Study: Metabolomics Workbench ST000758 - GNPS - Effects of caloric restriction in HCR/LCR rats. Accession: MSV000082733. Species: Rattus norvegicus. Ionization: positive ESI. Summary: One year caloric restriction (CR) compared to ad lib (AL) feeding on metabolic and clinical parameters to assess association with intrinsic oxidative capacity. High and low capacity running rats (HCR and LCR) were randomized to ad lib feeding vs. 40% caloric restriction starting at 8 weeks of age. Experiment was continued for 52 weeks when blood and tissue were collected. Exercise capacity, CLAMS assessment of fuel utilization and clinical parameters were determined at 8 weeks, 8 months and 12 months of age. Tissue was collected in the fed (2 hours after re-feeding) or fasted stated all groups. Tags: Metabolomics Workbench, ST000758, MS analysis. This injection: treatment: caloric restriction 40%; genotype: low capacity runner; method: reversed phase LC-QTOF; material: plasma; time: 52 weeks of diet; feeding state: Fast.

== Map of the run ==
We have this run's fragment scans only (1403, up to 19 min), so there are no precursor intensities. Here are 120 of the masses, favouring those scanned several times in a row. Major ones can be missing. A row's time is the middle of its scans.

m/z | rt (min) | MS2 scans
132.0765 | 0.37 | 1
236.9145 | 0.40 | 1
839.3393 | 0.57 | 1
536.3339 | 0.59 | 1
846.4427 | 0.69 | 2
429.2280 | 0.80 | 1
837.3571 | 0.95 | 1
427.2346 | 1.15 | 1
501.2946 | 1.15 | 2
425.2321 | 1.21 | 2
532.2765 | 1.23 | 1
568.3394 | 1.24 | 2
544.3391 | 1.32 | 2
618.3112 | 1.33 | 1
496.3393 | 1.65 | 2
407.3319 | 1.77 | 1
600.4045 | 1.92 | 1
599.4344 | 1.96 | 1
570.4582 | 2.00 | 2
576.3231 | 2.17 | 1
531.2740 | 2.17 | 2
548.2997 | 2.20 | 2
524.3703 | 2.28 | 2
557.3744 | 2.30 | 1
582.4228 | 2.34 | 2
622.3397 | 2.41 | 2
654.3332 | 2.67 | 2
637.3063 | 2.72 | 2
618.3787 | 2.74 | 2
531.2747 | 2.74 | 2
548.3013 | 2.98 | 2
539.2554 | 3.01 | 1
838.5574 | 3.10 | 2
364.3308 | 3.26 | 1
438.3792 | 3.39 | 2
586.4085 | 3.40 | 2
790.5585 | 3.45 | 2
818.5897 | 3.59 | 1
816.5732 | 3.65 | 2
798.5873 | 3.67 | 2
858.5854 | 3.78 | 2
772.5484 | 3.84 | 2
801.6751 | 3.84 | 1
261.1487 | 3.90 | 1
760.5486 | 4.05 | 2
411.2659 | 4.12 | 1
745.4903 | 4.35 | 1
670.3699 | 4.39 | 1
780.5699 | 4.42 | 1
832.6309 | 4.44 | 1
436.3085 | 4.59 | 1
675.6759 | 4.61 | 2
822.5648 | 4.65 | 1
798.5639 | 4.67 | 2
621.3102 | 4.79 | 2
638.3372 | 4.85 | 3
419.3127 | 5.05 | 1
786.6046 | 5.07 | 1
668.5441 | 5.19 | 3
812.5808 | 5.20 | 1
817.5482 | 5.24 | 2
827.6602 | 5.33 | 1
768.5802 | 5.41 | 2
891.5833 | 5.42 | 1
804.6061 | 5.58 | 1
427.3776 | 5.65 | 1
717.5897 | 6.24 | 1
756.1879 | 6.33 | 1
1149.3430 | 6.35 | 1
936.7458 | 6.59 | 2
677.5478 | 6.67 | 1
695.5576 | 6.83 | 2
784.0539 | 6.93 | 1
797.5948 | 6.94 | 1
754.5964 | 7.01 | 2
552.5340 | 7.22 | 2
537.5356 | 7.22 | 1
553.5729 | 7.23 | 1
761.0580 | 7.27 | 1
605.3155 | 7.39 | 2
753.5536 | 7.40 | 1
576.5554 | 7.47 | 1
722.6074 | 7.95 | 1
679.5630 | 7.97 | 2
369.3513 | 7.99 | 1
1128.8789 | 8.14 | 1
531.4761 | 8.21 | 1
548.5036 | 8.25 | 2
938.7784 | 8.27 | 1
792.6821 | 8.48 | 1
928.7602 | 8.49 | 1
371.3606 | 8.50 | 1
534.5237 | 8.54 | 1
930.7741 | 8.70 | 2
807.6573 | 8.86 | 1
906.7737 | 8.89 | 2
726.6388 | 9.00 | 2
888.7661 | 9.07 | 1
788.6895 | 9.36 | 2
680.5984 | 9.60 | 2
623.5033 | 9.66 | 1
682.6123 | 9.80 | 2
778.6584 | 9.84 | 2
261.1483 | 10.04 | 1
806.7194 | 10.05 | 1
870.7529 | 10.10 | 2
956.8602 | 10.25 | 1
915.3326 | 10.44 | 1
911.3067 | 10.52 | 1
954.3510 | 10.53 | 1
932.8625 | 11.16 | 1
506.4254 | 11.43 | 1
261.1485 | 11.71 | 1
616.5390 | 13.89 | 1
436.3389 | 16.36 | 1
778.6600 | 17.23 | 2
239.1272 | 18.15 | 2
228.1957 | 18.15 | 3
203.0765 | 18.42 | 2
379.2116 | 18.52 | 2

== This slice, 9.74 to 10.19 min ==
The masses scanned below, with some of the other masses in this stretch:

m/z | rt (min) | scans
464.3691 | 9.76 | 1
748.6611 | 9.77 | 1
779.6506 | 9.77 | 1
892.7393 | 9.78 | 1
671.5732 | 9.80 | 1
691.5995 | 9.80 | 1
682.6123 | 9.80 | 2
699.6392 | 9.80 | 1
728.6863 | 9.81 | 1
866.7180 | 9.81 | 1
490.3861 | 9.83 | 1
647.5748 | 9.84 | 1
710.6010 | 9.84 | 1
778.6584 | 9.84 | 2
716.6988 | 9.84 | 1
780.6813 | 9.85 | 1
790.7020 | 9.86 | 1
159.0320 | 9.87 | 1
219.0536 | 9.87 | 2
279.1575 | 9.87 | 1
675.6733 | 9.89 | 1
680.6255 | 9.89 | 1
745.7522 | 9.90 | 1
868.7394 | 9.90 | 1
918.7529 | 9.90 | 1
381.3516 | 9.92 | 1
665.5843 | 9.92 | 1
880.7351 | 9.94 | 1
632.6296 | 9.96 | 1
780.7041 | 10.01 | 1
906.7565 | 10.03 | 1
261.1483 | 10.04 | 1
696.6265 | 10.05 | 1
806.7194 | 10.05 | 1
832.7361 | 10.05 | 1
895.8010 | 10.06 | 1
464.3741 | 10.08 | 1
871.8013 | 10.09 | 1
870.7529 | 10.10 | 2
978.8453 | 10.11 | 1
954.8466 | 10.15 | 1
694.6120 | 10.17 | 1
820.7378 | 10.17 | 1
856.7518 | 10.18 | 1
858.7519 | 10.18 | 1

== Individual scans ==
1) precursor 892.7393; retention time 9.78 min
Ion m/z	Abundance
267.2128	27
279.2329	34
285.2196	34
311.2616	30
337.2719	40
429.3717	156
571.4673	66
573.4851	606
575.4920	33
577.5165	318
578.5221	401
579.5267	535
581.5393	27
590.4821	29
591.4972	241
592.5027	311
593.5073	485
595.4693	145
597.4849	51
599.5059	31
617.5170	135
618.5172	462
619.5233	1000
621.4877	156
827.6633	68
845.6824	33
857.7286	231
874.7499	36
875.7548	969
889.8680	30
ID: Tentative composition C57H98NO6+. A better scan would help confirm this.

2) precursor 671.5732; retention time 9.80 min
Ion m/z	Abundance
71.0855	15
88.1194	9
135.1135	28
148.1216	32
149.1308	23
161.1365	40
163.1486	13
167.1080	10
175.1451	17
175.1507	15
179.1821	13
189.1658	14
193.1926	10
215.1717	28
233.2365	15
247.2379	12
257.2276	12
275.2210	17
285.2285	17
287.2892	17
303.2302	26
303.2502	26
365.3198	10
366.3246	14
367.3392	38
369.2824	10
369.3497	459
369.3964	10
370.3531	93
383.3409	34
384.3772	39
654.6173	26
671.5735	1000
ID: A weak lead: CE 18:2, C45H76O2, [M+Na]+. Estimated probability 0.58.
Fragment ions: 671.5735 C45H76NaO2+ (precursor); 303.2302 C18H32NaO2+

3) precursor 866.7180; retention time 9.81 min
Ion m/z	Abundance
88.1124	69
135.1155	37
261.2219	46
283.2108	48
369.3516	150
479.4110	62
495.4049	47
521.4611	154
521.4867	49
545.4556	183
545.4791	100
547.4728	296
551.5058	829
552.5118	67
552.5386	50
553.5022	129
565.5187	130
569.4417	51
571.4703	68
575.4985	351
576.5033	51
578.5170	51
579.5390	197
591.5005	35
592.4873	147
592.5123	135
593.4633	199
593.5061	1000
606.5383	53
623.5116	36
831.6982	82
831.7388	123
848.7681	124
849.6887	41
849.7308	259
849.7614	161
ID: Tentative composition C55H96NO6+. Estimated probability 0.76. Likely class: Glycerolipids.
Fragment ions: 593.4633 C35H63NO6+•; 592.5123 C40H66NO2+; 592.4873 C40H64O3+•; 578.5170 C36H68NO4+; 571.4703 C37H63O4+; 565.5187 C36H69O4+; 552.5386 C35H70NO3+; 551.5058 C35H67O4+; 547.4728 C35H63O4+; 545.4791 C32H65O6+; 545.4556 C35H61O4+; 521.4611 C36H59NO+•; 495.4049 C30H55O5+; 479.4110 C30H55O4+; 369.3516 C27H45+; 261.2219 C18H29O+

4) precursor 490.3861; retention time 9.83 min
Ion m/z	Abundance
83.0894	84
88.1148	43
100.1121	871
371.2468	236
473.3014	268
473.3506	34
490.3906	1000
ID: C30H52NO4+; most likely C30H51NO4 as [M+H]+. No structure assigned. Estimated probability 0.93. Likely class: Steroids and steroid derivatives.
Fragment ions: 490.3906 C30H52NO4+ (precursor); 100.1121 C6H14N+

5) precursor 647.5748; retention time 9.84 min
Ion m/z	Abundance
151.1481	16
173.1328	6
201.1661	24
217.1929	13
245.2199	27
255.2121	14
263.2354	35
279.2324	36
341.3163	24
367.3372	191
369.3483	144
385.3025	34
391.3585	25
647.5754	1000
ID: Probably CE 18:3, C45H74O2, as [M+H]+.

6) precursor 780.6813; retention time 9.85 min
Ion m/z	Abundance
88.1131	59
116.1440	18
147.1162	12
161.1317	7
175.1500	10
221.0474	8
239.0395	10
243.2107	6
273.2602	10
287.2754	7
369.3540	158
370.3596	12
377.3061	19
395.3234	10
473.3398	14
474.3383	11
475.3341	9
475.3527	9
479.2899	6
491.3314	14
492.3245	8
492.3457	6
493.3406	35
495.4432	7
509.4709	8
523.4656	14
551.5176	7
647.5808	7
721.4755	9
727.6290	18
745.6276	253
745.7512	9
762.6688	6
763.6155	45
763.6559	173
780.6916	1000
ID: Mass differences fit NH3 to 763.6559. Small ions: 116.1440 C7H18N+, 88.1131 C5H14N+.

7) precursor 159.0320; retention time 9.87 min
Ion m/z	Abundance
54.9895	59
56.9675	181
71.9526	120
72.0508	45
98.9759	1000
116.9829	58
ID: Reads as inorganic or metal-containing ion. Estimated probability 0.80.

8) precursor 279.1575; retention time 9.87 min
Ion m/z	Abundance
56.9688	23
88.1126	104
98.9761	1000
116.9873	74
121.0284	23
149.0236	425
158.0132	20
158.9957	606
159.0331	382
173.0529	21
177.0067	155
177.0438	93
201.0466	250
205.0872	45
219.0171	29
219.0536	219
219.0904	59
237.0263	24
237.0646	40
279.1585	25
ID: Probably not a sample metabolite as such: calcium adduct ion, CaC10H27N2O4+. Estimated probability 0.73.

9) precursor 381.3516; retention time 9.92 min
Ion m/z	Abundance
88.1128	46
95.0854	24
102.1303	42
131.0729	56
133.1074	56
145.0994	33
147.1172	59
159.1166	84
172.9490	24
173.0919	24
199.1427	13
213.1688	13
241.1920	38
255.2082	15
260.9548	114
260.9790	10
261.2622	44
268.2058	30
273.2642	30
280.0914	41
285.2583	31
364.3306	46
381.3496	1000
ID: Small ions: 173.0919 C7H13N2O3+, 159.1166 C12H15+, 147.1172 C11H15+, 95.0854 C7H11+, 88.1128 C5H14N+.

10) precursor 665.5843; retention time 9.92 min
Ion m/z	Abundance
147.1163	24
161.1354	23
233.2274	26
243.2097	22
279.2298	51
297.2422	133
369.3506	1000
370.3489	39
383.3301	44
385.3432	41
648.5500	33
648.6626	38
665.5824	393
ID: A weak lead: CE 18:2;O, C45H76O3, [M+H]+. This ion alone may not settle the call. Estimated probability 0.55.
Fragment ions: 665.5824 C45H77O3+ (precursor); 383.3301 C27H43O+; 369.3506 C27H45+; 297.2422 C18H33O3+

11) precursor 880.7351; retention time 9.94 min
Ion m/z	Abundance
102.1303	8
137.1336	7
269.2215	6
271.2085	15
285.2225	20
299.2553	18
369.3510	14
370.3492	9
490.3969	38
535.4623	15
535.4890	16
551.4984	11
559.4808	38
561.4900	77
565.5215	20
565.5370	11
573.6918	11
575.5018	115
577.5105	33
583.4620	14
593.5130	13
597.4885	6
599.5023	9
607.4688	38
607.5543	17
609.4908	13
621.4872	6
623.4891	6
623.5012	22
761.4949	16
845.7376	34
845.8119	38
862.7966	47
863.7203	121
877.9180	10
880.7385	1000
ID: The ion is C56H98NO6+. Estimated probability 0.91. Likely class: Glycerolipids.
Fragment ions: 880.7385 C56H98NO6+ (precursor); 623.5012 C41H67O4+; 621.4872 C41H65O4+; 609.4908 C40H65O4+; 599.5023 C39H67O4+; 597.4885 C39H65O4+; 593.5130 C37H69O5+; 583.4620 C37H61NO4+•; 577.5105 C36H67NO4+•; 575.5018 C37H67O4+; 565.5370 C40H69O+; 565.5215 C36H69O4+; 561.4900 C36H65O4+; 535.4890 C38H63O+; 535.4623 C33H61NO4+•; 370.3492 C26H44N+; 369.3510 C27H45+; 285.2225 C20H29O+; 137.1336 C10H17+

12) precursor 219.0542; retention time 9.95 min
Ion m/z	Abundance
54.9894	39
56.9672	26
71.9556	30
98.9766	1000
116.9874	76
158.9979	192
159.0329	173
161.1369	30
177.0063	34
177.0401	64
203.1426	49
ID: Reads as metal adduct ion. Estimated probability 0.60.

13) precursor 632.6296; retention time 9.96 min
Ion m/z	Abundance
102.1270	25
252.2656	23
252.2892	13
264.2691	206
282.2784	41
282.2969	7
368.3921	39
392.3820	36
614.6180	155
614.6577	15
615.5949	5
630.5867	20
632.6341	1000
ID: ceramide; Cer 18:1;O2/24:0; C42H83NO3; [M+H-H2O]+. Double-bond positions are not determined.
Fragment ions: 632.6341 C42H82NO2+ (precursor); 282.2784 C18H36NO+; 264.2691 C18H34N+; 102.1270 C6H16N+

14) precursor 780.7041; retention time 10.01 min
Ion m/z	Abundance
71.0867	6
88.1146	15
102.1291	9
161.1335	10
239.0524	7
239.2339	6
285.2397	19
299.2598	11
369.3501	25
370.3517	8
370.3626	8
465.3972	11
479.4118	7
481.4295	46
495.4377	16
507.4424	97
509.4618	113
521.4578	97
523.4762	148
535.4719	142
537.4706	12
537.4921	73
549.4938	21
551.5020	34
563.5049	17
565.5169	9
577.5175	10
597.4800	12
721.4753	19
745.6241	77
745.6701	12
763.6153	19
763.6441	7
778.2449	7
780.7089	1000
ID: The ion is C48H94NO6+. A better scan would help confirm this.

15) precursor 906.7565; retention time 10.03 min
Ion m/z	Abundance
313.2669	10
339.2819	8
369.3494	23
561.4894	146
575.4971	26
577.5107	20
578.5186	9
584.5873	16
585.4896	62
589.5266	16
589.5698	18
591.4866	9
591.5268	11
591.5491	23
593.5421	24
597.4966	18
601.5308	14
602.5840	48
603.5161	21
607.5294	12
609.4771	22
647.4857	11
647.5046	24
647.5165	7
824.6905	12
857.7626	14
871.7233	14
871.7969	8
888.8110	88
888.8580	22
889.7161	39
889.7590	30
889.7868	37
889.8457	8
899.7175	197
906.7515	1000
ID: Lipid: TG 55:8 (C58H96O6, [M+NH4]+).
Fragment ions: 906.7515 C58H100NO6+ (precursor); 871.7233 C58H95O5+; 824.6905 C56H90NO3+; 647.5046 C43H67O4+; 609.4771 C39H63NO4+•; 607.5294 C38H71O5+; 603.5161 C42H67O2+; 591.5491 C42H71O+; 589.5698 C43H73+; 585.4896 C38H65O4+; 578.5186 C36H68NO4+; 577.5107 C36H67NO4+•; 561.4894 C36H65O4+

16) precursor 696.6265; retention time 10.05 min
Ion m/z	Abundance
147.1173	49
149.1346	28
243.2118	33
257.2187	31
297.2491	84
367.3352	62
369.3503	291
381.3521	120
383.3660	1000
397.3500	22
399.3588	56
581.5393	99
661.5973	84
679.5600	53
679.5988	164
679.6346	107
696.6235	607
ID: Candidate ion formulas, none certain: C41H82N3O5+, score 0.38.

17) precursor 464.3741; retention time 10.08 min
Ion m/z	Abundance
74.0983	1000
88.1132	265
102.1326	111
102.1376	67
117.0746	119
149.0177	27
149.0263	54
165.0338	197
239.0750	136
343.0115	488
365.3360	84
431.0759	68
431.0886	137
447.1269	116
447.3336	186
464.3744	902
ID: Tentative composition C28H50NO4+. A better scan would help confirm this. Some main peaks are unassigned, so the spectrum may be mixed.

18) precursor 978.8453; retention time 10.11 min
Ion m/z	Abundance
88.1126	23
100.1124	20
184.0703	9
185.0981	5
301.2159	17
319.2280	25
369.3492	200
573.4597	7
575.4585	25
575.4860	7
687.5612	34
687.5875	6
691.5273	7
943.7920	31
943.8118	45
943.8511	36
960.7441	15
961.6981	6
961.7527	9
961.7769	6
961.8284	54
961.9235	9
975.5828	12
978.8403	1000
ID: Mass differences fit H2O + NH3 to 943.8118. Small ions: 100.1124 C6H14N+, 88.1126 C5H14N+.

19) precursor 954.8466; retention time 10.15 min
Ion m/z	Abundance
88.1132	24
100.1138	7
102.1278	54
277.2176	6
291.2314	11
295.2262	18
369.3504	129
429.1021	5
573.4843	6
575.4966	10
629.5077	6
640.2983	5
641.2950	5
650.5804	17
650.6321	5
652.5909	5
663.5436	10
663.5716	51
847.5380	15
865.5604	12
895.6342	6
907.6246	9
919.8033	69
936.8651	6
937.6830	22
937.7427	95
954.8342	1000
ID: Tentative composition C61H112NO6+.

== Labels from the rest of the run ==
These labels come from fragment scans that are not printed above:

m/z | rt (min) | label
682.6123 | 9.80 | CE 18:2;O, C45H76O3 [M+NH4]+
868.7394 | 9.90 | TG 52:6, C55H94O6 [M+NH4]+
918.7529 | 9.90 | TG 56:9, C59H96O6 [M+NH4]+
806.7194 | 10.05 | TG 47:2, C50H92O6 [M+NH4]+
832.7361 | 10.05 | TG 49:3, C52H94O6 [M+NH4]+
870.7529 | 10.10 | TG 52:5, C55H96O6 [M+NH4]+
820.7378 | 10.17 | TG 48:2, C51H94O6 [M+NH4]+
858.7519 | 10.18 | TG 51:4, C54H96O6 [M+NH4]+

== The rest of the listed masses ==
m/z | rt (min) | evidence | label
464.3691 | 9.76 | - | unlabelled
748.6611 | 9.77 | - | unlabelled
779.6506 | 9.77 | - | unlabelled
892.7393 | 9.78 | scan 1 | tentatively C57H98NO6+
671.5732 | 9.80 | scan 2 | tentatively CE 18:2, C45H76O2 [M+Na]+
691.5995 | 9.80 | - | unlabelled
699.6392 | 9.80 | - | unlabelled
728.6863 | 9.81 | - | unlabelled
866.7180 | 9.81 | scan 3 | tentatively C55H96NO6+
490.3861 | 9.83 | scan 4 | probably C30H51NO4 [M+H]+
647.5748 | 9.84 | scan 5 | likely CE 18:3, C45H74O2 [M+H]+
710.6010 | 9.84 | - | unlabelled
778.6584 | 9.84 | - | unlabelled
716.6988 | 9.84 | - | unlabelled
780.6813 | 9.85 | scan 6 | unlabelled
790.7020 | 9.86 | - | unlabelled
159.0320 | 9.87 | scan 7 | probably an inorganic or metal-containing ion
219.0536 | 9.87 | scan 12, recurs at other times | probably a metal adduct ion (perhaps background, or a peak's tail)
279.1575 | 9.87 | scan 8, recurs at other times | probably a calcium adduct ion (perhaps background, or a peak's tail)
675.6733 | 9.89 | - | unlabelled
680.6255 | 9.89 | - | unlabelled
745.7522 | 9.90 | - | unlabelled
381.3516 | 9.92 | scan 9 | unlabelled
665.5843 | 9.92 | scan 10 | tentatively CE 18:2;O, C45H76O3 [M+H]+
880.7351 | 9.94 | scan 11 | C56H98NO6+
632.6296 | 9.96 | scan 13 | Cer 18:1;O2/24:0, C42H83NO3 [M+H-H2O]+
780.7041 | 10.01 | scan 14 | probably C48H94NO6+
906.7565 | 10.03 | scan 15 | TG 55:8, C58H96O6 [M+NH4]+
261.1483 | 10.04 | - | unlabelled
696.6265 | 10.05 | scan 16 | unlabelled
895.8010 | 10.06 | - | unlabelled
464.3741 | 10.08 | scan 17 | tentatively C28H50NO4+ (the spectrum may be mixed)
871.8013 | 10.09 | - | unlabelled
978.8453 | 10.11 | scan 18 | unlabelled
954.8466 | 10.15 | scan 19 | tentatively C61H112NO6+
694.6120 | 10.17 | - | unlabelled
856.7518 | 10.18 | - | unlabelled